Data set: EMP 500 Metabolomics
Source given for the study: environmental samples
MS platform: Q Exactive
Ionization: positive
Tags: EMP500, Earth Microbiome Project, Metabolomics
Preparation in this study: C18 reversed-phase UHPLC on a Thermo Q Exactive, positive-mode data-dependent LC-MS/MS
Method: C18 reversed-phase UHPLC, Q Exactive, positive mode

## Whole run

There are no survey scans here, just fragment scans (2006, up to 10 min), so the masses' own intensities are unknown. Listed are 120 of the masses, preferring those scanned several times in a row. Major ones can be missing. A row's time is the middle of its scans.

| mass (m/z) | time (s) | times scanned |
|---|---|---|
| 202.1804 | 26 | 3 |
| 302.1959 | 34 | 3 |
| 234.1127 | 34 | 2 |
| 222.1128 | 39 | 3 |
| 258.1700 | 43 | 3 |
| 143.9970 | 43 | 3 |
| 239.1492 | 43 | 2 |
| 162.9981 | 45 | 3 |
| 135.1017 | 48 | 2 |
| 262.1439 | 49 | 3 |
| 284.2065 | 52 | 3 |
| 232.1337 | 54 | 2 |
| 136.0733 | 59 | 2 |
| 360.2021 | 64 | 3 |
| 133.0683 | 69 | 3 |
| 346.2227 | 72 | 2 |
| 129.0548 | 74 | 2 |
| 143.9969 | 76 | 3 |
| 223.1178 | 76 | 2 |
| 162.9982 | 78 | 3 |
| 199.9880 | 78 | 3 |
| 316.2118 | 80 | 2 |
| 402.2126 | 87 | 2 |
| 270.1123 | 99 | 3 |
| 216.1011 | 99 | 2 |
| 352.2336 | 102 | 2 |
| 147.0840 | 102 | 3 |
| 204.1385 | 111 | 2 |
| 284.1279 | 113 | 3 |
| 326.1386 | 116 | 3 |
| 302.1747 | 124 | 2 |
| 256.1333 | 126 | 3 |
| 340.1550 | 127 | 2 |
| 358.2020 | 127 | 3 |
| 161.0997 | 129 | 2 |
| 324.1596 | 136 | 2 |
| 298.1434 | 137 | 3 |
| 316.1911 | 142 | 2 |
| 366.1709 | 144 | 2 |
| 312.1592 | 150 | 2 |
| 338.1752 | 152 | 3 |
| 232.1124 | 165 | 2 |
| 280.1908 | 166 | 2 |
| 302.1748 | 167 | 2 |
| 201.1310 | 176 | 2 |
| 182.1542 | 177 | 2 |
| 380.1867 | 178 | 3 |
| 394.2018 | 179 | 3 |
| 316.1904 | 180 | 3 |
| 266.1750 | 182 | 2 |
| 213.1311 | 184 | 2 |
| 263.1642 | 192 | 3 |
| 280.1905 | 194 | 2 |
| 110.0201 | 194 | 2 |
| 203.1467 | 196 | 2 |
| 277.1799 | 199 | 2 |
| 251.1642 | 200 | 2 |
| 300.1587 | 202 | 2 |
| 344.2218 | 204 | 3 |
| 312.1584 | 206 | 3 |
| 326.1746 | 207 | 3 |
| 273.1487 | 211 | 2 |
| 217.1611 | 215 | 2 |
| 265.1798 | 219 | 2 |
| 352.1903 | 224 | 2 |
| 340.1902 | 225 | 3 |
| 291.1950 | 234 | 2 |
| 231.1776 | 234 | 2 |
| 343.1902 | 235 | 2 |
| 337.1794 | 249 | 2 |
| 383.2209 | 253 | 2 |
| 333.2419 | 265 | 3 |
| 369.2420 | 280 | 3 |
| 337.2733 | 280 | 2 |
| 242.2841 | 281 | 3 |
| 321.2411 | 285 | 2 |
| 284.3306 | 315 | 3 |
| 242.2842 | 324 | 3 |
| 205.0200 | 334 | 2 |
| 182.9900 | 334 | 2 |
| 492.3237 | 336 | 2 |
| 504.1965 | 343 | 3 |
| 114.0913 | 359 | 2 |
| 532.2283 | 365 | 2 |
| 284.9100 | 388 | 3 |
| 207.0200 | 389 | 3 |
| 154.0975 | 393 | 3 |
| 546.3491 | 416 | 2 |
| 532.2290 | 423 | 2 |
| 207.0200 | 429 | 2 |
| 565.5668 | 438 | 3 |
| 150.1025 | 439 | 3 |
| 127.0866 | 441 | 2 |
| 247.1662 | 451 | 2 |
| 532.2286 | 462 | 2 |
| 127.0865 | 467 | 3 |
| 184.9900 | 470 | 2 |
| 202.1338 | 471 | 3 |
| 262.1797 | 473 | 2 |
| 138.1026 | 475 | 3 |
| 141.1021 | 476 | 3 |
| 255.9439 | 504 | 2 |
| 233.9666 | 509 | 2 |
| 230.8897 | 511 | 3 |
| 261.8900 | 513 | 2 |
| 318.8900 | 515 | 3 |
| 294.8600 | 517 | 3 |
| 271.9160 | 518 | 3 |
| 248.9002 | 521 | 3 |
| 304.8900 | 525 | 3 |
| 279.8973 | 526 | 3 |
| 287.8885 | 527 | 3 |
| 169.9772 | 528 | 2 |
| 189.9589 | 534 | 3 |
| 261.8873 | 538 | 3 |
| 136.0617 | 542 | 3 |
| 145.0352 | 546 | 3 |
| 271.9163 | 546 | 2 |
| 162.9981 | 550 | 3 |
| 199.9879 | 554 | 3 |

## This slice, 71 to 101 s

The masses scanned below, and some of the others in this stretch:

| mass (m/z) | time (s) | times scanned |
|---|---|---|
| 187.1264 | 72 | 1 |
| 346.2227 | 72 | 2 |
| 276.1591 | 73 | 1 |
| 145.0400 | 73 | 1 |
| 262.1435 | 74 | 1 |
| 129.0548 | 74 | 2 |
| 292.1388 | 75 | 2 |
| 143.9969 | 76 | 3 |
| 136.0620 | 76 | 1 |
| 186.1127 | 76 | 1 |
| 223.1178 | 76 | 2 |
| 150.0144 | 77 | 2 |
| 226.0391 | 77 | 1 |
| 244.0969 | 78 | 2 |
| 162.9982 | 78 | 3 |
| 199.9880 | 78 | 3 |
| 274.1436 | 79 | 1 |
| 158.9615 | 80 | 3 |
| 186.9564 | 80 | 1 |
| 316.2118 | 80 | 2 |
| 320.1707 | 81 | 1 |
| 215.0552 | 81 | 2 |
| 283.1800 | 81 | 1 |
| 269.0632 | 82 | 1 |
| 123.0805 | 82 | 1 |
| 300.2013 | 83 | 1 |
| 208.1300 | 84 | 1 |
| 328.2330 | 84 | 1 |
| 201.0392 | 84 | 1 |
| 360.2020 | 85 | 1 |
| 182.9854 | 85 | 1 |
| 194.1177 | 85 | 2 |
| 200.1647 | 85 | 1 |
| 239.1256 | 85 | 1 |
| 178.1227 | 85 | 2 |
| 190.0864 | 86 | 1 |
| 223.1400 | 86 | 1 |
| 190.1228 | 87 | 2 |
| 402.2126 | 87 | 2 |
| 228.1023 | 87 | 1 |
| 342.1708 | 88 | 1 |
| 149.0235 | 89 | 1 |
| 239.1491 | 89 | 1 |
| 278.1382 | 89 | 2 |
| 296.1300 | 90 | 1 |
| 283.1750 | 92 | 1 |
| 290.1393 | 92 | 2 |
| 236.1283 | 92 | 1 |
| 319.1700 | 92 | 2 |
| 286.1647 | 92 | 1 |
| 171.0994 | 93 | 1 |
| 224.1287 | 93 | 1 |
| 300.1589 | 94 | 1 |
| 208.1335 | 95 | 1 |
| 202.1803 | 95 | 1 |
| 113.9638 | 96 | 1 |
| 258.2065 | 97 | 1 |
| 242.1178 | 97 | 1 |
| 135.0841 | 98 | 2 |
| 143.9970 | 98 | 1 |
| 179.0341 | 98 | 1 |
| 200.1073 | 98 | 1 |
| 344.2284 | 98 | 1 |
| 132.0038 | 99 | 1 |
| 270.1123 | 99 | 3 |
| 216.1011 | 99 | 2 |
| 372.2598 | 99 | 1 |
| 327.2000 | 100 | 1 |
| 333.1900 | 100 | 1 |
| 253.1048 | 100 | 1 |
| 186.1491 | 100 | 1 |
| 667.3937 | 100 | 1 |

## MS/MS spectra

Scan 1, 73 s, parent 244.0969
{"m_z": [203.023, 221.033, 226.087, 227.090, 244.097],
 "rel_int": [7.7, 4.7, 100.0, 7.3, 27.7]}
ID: Likely formula C14H13NO3 ([M+H]+, ion C14H14NO3+).
Annotated peaks:
- 226.087 = C14H12NO2+ (loss of H2O)
- 244.097 = C14H14NO3+ precursor
Possible structures for C14H13NO3 [M+H]+ (probability):
- 2-(3-hydroxy-2-methylanilino)benzoic acid, Cc1c(O)cccc1Nc1ccccc1C(=O)O: 0.05
- 2-(4-methoxyanilino)benzoic acid, COc1ccc(Nc2ccccc2C(=O)O)cc1: 0.05
- 2-(3-methoxyanilino)benzoic acid, COc1cccc(Nc2ccccc2C(=O)O)c1: 0.03
- not listed: 0.87

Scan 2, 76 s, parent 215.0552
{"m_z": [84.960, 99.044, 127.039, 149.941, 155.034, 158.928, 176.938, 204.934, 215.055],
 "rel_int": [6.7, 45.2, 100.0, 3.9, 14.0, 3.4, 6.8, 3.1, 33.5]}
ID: Likely formula C9H10O6 ([M+H]+, ion C9H11O6+).
Annotated peaks:
- 99.044 = C5H7O2+
- 127.039 = C6H7O3+ (loss of C3H4O3)
- 155.034 = C7H7O4+ (loss of C2H4O2)
- 215.055 = C9H11O6+ precursor

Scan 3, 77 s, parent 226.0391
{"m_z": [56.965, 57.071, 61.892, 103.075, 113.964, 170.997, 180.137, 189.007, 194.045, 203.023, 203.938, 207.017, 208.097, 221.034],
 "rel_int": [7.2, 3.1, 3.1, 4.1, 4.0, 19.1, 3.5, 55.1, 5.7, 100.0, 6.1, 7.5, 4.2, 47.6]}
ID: Reads as metal adduct ion.

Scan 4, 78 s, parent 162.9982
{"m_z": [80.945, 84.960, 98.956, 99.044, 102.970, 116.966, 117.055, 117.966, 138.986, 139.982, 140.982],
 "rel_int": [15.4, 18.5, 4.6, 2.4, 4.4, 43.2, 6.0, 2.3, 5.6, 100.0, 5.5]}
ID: Reads as inorganic or metal-containing ion.

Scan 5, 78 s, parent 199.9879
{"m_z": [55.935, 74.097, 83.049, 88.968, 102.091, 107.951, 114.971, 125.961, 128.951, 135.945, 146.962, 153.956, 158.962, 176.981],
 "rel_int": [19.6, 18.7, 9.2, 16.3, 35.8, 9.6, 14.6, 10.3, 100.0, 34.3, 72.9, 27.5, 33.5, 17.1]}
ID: Reads as inorganic or metal-containing ion.

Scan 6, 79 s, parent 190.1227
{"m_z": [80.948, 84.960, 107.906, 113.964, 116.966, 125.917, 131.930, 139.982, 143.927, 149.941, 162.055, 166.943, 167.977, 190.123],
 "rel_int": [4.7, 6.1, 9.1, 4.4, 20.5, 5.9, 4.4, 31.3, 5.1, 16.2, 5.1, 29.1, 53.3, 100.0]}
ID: Tentative composition C12H16NO+. A better scan would help confirm this.

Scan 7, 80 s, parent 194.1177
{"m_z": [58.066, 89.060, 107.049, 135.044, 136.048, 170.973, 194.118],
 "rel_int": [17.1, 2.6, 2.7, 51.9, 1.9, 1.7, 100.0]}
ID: Likely formula C11H16NO2 ([M]+, ion C11H16NO2+).
Annotated peaks:
- 58.066 = C3H8N+
- 107.049 = C7H7O+ (loss of C4H9NO)
- 135.044 = C8H7O2+ (loss of C3H9N)
- 194.118 = C11H16NO2+ precursor
Possible structures for C11H16NO2 [M]+ (probability):
- (4-carboxyphenyl)methyl-trimethylazanium, C[N+](C)(C)Cc1ccc(C(=O)O)cc1: 0.57
- (3-carboxyphenyl)methyl-trimethylazanium, C[N+](C)(C)Cc1cccc(C(=O)O)c1: 0.06
- not listed: 0.37

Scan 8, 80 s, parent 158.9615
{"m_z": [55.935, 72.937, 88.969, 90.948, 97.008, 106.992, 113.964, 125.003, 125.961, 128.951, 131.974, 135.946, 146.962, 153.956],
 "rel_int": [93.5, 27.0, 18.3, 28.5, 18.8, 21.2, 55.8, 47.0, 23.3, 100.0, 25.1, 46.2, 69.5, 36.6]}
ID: Reads as salt cluster ion.

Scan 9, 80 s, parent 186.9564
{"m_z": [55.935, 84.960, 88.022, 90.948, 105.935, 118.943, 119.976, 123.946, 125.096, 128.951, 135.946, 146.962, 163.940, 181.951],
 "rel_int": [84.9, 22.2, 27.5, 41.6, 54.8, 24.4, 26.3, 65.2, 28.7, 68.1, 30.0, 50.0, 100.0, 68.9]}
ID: Reads as inorganic or metal-containing ion.

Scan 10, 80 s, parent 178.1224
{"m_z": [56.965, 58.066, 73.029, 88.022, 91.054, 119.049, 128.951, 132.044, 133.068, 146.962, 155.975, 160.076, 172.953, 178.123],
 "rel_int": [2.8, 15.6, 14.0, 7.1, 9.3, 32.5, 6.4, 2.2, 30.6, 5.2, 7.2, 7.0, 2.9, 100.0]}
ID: Ion formula C11H16NO+; adduct and structure open.

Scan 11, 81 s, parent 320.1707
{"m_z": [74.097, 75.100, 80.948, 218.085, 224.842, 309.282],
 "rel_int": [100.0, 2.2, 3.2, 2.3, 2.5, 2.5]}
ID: Tentative composition C14H26NO7+. This ion alone may not settle the call.
Annotated peaks:
- 74.097 = C4H12N+

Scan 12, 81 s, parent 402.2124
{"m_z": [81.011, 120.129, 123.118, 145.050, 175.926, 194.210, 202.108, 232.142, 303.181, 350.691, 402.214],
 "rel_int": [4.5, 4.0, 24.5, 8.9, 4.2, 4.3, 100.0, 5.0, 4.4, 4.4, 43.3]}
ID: Likely formula C19H31NO8 ([M+H]+, ion C19H32NO8+).
Annotated peaks:
- 123.118 = C9H15+
- 145.050 = C6H9O4+
- 202.108 = C9H16NO4+
- 303.181 = C15H27O6+ (loss of C4H5NO2)
- 402.214 = C19H32NO8+ precursor
Possible structures for C19H31NO8 [M+H]+ (probability):
- CC1(C)CC(OC(=O)CCC(=O)O)CC(C)(C)N1CCOC(=O)CCC(=O)O (in silico): 0.22
- not listed: 0.78

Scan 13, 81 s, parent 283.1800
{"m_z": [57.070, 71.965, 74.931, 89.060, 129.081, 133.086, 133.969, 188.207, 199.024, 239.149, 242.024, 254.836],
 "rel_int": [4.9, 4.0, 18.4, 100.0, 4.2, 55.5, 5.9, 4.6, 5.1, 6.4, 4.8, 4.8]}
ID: Low-mass fragments fit 133.086 C6H13O3+, 89.060 C4H9O2+. Often a marker: 133.086 (polyethylene glycol unit), 89.060 (polyethylene glycol unit); isomers are possible. Formula candidates: C10H27N4O3S+, score 0.16.

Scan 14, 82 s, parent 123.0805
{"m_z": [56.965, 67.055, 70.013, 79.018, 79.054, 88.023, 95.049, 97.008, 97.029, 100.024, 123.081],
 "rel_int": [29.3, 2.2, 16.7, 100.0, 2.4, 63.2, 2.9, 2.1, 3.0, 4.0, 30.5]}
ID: Likely formula C8H10O ([M+H]+, ion C8H11O+).

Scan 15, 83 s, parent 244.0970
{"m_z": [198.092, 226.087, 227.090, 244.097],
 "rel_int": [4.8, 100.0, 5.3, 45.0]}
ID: Likely formula C14H13NO3 ([M+H]+, ion C14H14NO3+).
Annotated peaks:
- 198.092 = C13H12NO+ (loss of CH2O2)
- 226.087 = C14H12NO2+ (loss of H2O)
- 244.097 = C14H14NO3+ precursor
Possible structures for C14H13NO3 [M+H]+ (probability):
- 2-(3-hydroxy-2-methylanilino)benzoic acid, Cc1c(O)cccc1Nc1ccccc1C(=O)O: 0.05
- 2-(4-methoxyanilino)benzoic acid, COc1ccc(Nc2ccccc2C(=O)O)cc1: 0.05
- 2-(3-methoxyanilino)benzoic acid, COc1cccc(Nc2ccccc2C(=O)O)c1: 0.03
- not listed: 0.87

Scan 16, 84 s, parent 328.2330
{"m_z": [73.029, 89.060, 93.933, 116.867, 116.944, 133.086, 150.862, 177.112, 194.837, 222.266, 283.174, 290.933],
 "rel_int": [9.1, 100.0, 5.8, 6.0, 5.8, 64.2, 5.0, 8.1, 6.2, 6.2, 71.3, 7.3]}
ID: Tentatively CCOCCOCCOCCOCCOCCOCCO (C14H30O7, [M+NH4]+). Class: Organooxygen compounds.
Annotated peaks:
- 73.029 = C3H5O2+
- 89.060 = C4H9O2+
- 133.086 = C6H13O3+
- 177.112 = C8H17O4+
- 283.174 = C12H27O7+ (loss of C2H7N)
Possible structures for C14H30O7 [M+NH4]+ (probability):
- CCOCCOCCOCCOCCOCCOCCO: 0.61
- not listed: 0.39

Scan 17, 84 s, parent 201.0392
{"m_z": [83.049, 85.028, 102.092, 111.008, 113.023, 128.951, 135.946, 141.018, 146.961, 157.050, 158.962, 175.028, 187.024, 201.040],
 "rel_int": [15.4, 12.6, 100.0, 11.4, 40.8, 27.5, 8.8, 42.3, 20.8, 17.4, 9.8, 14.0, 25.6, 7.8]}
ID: Tentative composition C8H9O6+.
Annotated peaks:
- 83.049 = C5H7O+
- 85.028 = C4H5O2+
- 111.008 = C5H3O3+ (loss of C3H6O3)
- 113.023 = C5H5O3+ (loss of C3H4O3)
- 141.018 = C6H5O4+ (loss of C2H4O2)
- 157.050 = C7H9O4+ (loss of CO2)
- 187.024 = C7H7O6+ (loss of CH2)
- 201.040 = C8H9O6+ precursor

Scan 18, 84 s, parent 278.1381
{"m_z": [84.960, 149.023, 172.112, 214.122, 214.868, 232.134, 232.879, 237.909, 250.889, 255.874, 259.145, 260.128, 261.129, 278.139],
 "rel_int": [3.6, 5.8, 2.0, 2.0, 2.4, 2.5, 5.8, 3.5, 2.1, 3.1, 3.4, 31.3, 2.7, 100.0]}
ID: Tentative composition C15H20NO4+.
Annotated peaks:
- 149.023 = C8H5O3+
- 172.112 = C12H14N+
- 214.122 = C14H16NO+ (loss of CH2O2 + H2O)
- 232.134 = C14H18NO2+ (loss of CH2O2)
- 260.128 = C15H18NO3+ (loss of H2O)
- 278.139 = C15H20NO4+ precursor

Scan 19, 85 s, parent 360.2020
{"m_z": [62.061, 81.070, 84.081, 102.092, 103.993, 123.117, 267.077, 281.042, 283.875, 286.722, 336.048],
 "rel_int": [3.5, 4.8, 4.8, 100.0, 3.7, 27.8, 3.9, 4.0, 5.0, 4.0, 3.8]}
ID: Likely formula C17H29NO7 ([M+H]+, ion C17H30NO7+).
Annotated peaks:
- 81.070 = C6H9+
- 84.081 = C5H10N+
- 102.092 = C5H12NO+
- 123.117 = C9H15+
Possible structures for C17H29NO7 [M+H]+ (probability):
- CC1(C)CC(OC(=O)CC(CC(=O)O)C(=O)O)CC(C)(C)N1CCO (in silico): 0.13
- not listed: 0.87

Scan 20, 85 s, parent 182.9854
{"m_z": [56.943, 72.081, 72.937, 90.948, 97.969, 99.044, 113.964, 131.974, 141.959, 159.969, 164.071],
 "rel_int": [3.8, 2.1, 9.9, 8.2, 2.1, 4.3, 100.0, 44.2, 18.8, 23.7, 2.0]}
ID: Reads as inorganic or metal-containing ion.

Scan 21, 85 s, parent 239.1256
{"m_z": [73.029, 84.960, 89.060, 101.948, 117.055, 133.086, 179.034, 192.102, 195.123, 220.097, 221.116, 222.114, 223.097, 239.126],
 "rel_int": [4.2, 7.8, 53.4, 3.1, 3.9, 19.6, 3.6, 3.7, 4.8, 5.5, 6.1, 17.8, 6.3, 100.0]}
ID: Tentative composition C11H20NaO4+. This spectrum alone may not be enough to confirm it.
Annotated peaks:
- 73.029 = C3H5O2+
- 89.060 = C4H9O2+
- 117.055 = C5H9O3+
- 133.086 = C6H13O3+
- 221.116 = C11H18NaO3+ (loss of H2O)
- 239.126 = C11H20NaO4+ precursor

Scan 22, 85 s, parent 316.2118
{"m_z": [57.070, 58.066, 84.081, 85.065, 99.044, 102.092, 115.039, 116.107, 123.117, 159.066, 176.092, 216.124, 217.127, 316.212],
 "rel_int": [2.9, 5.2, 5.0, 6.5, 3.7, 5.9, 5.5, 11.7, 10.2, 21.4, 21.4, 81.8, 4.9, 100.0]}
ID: Tentatively COC(=O)CCC(=O)OCCN1C(C)(C)CC(O)CC1(C)C (C16H29NO5, [M+H]+).
Annotated peaks:
- 58.066 = C3H8N+
- 84.081 = C5H10N+
- 85.065 = C5H9O+
- 99.044 = C5H7O2+
- 102.092 = C5H12NO+
- 115.039 = C5H7O3+
- 116.107 = C6H14NO+
- 123.117 = C9H15+
- 159.066 = C7H11O4+
- 176.092 = C7H14NO4+
- 216.124 = C10H18NO4+
- 316.212 = C16H30NO5+ precursor
Possible structures for C16H29NO5 [M+H]+ (probability):
- COC(=O)CCC(=O)OCCN1C(C)(C)CC(O)CC1(C)C: 0.65
- C=C(CC(=O)OC)OOCCN1C(C)(C)CC(O)CC1(C)C: 0.06
- COC(=O)CCC(=O)OCCN1C(C)(C)CCC(O)C1(C)C: 0.03
- not listed: 0.26

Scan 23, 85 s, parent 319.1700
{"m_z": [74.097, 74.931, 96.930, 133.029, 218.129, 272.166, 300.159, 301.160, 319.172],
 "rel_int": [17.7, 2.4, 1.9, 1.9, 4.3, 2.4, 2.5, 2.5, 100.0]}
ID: Mass differences fit H2O to 301.160. Low-mass fragments fit 74.097 C4H12N+.

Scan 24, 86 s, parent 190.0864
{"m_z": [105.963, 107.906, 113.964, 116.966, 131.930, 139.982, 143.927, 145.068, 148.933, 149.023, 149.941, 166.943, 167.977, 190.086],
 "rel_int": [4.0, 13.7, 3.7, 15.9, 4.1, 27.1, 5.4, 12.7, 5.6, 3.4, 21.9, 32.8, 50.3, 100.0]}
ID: Tentative composition C11H12NO2+.

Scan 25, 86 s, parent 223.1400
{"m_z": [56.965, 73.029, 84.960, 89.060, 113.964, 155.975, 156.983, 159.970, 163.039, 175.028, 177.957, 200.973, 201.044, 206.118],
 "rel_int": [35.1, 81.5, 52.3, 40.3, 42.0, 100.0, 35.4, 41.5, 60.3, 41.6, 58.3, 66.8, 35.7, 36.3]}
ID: Low-mass fragments fit 89.060 C4H9O2+. Often a marker: 89.060 (polyethylene glycol unit); isomers are possible.

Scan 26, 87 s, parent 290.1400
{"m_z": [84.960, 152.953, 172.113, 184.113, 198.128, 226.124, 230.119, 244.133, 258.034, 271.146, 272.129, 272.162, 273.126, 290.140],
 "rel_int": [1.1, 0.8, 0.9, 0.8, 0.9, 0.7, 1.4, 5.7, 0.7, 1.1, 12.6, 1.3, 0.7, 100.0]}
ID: Likely formula C16H19NO4 ([M+H]+, ion C16H20NO4+).
Annotated peaks:
- 172.113 = C12H14N+
- 184.113 = C13H14N+
- 198.128 = C14H16N+ (loss of C2H4O4)
- 226.124 = C15H16NO+ (loss of CH2O2 + H2O)
- 230.119 = C14H16NO2+ (loss of C2H4O2)
- 244.133 = C15H18NO2+ (loss of CH2O2)
- 272.129 = C16H18NO3+ (loss of H2O)
- 290.140 = C16H20NO4+ precursor

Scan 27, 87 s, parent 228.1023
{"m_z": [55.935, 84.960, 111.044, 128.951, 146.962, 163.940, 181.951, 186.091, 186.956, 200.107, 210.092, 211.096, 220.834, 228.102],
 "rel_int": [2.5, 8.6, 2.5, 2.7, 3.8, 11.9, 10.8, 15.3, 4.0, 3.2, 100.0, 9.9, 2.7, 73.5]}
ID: Likely formula C14H13NO2 ([M+H]+, ion C14H14NO2+).
Annotated peaks:
- 186.091 = C12H12NO+ (loss of C2H2O)
- 210.092 = C14H12NO+ (loss of H2O)
- 228.102 = C14H14NO2+ precursor

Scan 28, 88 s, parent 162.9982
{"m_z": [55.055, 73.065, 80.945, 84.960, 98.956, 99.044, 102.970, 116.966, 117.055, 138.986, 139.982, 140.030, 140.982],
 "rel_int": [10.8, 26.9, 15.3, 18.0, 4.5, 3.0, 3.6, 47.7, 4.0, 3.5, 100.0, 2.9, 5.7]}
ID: Reads as inorganic or metal-containing ion.

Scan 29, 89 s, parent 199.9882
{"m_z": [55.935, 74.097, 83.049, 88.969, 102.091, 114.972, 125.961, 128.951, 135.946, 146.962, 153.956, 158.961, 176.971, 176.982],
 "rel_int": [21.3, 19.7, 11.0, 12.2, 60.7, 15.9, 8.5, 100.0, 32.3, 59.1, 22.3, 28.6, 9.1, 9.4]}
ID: Reads as inorganic or metal-containing ion.

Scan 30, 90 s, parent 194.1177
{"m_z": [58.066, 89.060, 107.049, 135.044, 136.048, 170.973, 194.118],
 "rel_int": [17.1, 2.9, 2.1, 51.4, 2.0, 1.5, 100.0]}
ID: Likely formula C11H16NO2 ([M]+, ion C11H16NO2+).
Annotated peaks:
- 58.066 = C3H8N+
- 107.049 = C7H7O+ (loss of C4H9NO)
- 135.044 = C8H7O2+ (loss of C3H9N)
- 194.118 = C11H16NO2+ precursor
Possible structures for C11H16NO2 [M]+ (probability):
- (4-carboxyphenyl)methyl-trimethylazanium, C[N+](C)(C)Cc1ccc(C(=O)O)cc1: 0.57
- (3-carboxyphenyl)methyl-trimethylazanium, C[N+](C)(C)Cc1cccc(C(=O)O)c1: 0.06
- not listed: 0.37

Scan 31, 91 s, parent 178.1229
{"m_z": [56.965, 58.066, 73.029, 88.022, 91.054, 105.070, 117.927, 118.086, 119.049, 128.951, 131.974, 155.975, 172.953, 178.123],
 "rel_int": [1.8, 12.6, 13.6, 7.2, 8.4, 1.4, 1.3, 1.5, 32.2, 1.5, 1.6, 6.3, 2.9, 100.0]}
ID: Ion formula C11H16NO+; adduct and structure open.
Annotated peaks:
- 58.066 = C3H8N+
- 91.054 = C7H7+ (loss of C4H9NO)
- 105.070 = C8H9+ (loss of C3H7NO)
- 119.049 = C8H7O+ (loss of C3H9N)
- 178.123 = C11H16NO+ precursor
Possible structures for C11H16NO [M]+ (probability):
- trimethyl(phenacyl)azanium, C[N+](C)(C)CC(=O)c1ccccc1: 0.23
- (2-formylphenyl)methyl-trimethylazanium, C[N+](C)(C)Cc1ccccc1C=O: 0.14
- (3-formylphenyl)methyl-trimethylazanium, C[N+](C)(C)Cc1cccc(C=O)c1: 0.10
- (4-formylphenyl)methyl-trimethylazanium, C[N+](C)(C)Cc1ccc(C=O)cc1: 0.03
- not listed: 0.50

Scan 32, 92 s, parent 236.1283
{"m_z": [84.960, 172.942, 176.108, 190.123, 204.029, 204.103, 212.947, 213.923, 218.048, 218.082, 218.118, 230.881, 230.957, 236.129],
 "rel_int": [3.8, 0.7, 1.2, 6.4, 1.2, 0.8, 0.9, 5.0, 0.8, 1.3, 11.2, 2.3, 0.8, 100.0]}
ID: Ion formula C13H18NO3+; adduct and structure open.
Annotated peaks:
- 176.108 = C11H14NO+ (loss of C2H4O2)
- 190.123 = C12H16NO+ (loss of CH2O2)
- 204.103 = C12H14NO2+ (loss of CH4O)
- 218.118 = C13H16NO2+ (loss of H2O)
- 236.129 = C13H18NO3+ precursor

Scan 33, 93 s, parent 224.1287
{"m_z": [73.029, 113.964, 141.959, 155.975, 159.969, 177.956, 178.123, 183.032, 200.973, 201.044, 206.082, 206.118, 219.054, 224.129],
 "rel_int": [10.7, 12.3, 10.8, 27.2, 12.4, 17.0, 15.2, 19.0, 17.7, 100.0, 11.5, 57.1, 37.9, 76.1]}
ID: Tentative composition C12H18NO3+. Some main peaks are unassigned, so the spectrum may be mixed.

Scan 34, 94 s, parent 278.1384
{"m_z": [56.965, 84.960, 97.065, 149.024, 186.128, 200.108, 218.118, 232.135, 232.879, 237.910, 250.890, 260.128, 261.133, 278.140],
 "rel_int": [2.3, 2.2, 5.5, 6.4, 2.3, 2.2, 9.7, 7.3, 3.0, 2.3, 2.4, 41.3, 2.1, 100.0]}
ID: Ion formula C15H20NO4+; adduct and structure open.
Annotated peaks:
- 97.065 = C6H9O+
- 149.024 = C8H5O3+
- 186.128 = C13H16N+ (loss of C2H4O4)
- 200.108 = C13H14NO+ (loss of C2H6O3)
- 218.118 = C13H16NO2+ (loss of C2H4O2)
- 232.135 = C14H18NO2+ (loss of CH2O2)
- 260.128 = C15H18NO3+ (loss of H2O)
- 278.140 = C15H20NO4+ precursor

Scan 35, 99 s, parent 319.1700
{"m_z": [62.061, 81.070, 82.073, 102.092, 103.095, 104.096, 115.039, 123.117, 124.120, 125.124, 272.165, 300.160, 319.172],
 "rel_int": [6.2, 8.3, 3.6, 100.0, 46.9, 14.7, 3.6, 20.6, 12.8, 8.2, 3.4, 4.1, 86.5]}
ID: Low-mass fragments fit 123.117 C9H15+, 81.070 C6H9+, 62.061 C2H8NO+.

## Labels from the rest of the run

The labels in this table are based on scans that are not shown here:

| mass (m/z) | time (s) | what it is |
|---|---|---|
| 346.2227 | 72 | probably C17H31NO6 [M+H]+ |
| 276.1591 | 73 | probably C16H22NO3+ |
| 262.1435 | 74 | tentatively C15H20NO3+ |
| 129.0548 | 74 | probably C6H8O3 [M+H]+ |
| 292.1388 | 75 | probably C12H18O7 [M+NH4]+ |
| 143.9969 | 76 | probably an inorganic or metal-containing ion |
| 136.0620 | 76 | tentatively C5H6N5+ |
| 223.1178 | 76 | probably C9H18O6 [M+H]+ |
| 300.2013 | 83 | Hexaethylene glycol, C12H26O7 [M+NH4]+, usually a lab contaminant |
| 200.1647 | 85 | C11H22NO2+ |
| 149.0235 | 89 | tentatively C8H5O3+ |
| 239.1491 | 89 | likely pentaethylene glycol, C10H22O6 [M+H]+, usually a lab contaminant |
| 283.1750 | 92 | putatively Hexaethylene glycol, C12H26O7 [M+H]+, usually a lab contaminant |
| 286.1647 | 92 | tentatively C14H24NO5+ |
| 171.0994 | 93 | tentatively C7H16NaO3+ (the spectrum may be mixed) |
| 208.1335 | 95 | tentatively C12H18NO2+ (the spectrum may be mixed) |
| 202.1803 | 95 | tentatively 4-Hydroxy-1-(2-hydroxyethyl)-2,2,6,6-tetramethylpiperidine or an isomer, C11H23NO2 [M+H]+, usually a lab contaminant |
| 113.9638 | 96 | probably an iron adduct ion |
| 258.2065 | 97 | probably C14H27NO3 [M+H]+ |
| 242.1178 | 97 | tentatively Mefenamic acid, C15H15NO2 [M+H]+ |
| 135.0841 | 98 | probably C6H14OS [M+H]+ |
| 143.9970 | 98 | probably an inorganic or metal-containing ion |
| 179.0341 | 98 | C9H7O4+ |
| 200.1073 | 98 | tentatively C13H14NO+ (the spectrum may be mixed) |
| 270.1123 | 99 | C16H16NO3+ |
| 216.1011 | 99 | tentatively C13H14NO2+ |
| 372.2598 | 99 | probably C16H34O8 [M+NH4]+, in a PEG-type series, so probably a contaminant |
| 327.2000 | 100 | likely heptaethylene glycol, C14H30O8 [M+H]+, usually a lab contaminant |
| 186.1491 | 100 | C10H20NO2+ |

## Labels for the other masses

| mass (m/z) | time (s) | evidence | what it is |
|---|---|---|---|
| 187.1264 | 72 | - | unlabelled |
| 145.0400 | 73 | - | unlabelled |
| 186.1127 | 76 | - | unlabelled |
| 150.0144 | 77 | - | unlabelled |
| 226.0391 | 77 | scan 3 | probably a metal adduct ion |
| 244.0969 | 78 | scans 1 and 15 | probably C14H13NO3 [M+H]+ |
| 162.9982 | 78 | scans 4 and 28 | probably an inorganic or metal-containing ion |
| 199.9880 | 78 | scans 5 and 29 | probably an inorganic or metal-containing ion |
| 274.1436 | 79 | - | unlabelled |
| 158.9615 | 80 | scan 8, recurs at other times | probably a salt cluster ion (perhaps background, or a peak's tail) |
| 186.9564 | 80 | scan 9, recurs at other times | probably an inorganic or metal-containing ion (perhaps background, or a peak's tail) |
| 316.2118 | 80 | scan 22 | tentatively COC(=O)CCC(=O)OCCN1C(C)(C)CC(O)CC1(C)C, C16H29NO5 [M+H]+, usually a lab contaminant |
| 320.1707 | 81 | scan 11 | tentatively C14H26NO7+ |
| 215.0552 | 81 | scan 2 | probably C9H10O6 [M+H]+ |
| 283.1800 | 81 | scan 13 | unlabelled |
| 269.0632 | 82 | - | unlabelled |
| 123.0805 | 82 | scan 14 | probably C8H10O [M+H]+ |
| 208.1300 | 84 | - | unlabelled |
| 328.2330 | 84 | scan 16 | tentatively CCOCCOCCOCCOCCOCCOCCO, C14H30O7 [M+NH4]+, usually a lab contaminant |
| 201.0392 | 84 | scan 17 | tentatively C8H9O6+ |
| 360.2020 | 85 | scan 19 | probably C17H29NO7 [M+H]+ |
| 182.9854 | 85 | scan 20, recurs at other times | probably an inorganic or metal-containing ion (perhaps background, or a peak's tail) |
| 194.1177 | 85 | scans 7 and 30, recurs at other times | probably C11H16NO2 [M]+ (perhaps background, or a peak's tail) |
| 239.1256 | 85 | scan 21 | tentatively C11H20NaO4+ |
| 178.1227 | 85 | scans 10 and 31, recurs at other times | probably C11H16NO+ (perhaps background, or a peak's tail) |
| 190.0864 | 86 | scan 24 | tentatively C11H12NO2+ |
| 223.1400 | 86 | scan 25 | unlabelled |
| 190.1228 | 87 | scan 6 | tentatively C12H16NO+ |
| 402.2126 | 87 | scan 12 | probably C19H31NO8 [M+H]+ |
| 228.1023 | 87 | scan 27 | probably C14H13NO2 [M+H]+ |
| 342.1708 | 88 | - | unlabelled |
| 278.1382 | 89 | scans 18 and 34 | tentatively C15H20NO4+ |
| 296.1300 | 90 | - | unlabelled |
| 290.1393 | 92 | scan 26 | probably C16H19NO4 [M+H]+ |
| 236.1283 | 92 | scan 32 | C13H18NO3+ |
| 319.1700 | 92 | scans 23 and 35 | unlabelled |
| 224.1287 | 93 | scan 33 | tentatively C12H18NO3+ (the spectrum may be mixed) |
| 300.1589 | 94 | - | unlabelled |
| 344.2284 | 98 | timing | probably [M+NH4]+ of the molecule that gives 327.2000 (likely heptaethylene glycol), usually a lab contaminant |
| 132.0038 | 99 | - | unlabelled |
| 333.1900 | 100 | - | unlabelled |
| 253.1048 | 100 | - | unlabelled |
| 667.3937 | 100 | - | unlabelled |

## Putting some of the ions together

- At 100 s, 2 masses probably come from one molecule, likely heptaethylene glycol (C14H30O8), usually a lab contaminant: 327.2000 [M+H]+ and 344.2284 [M+NH4]+.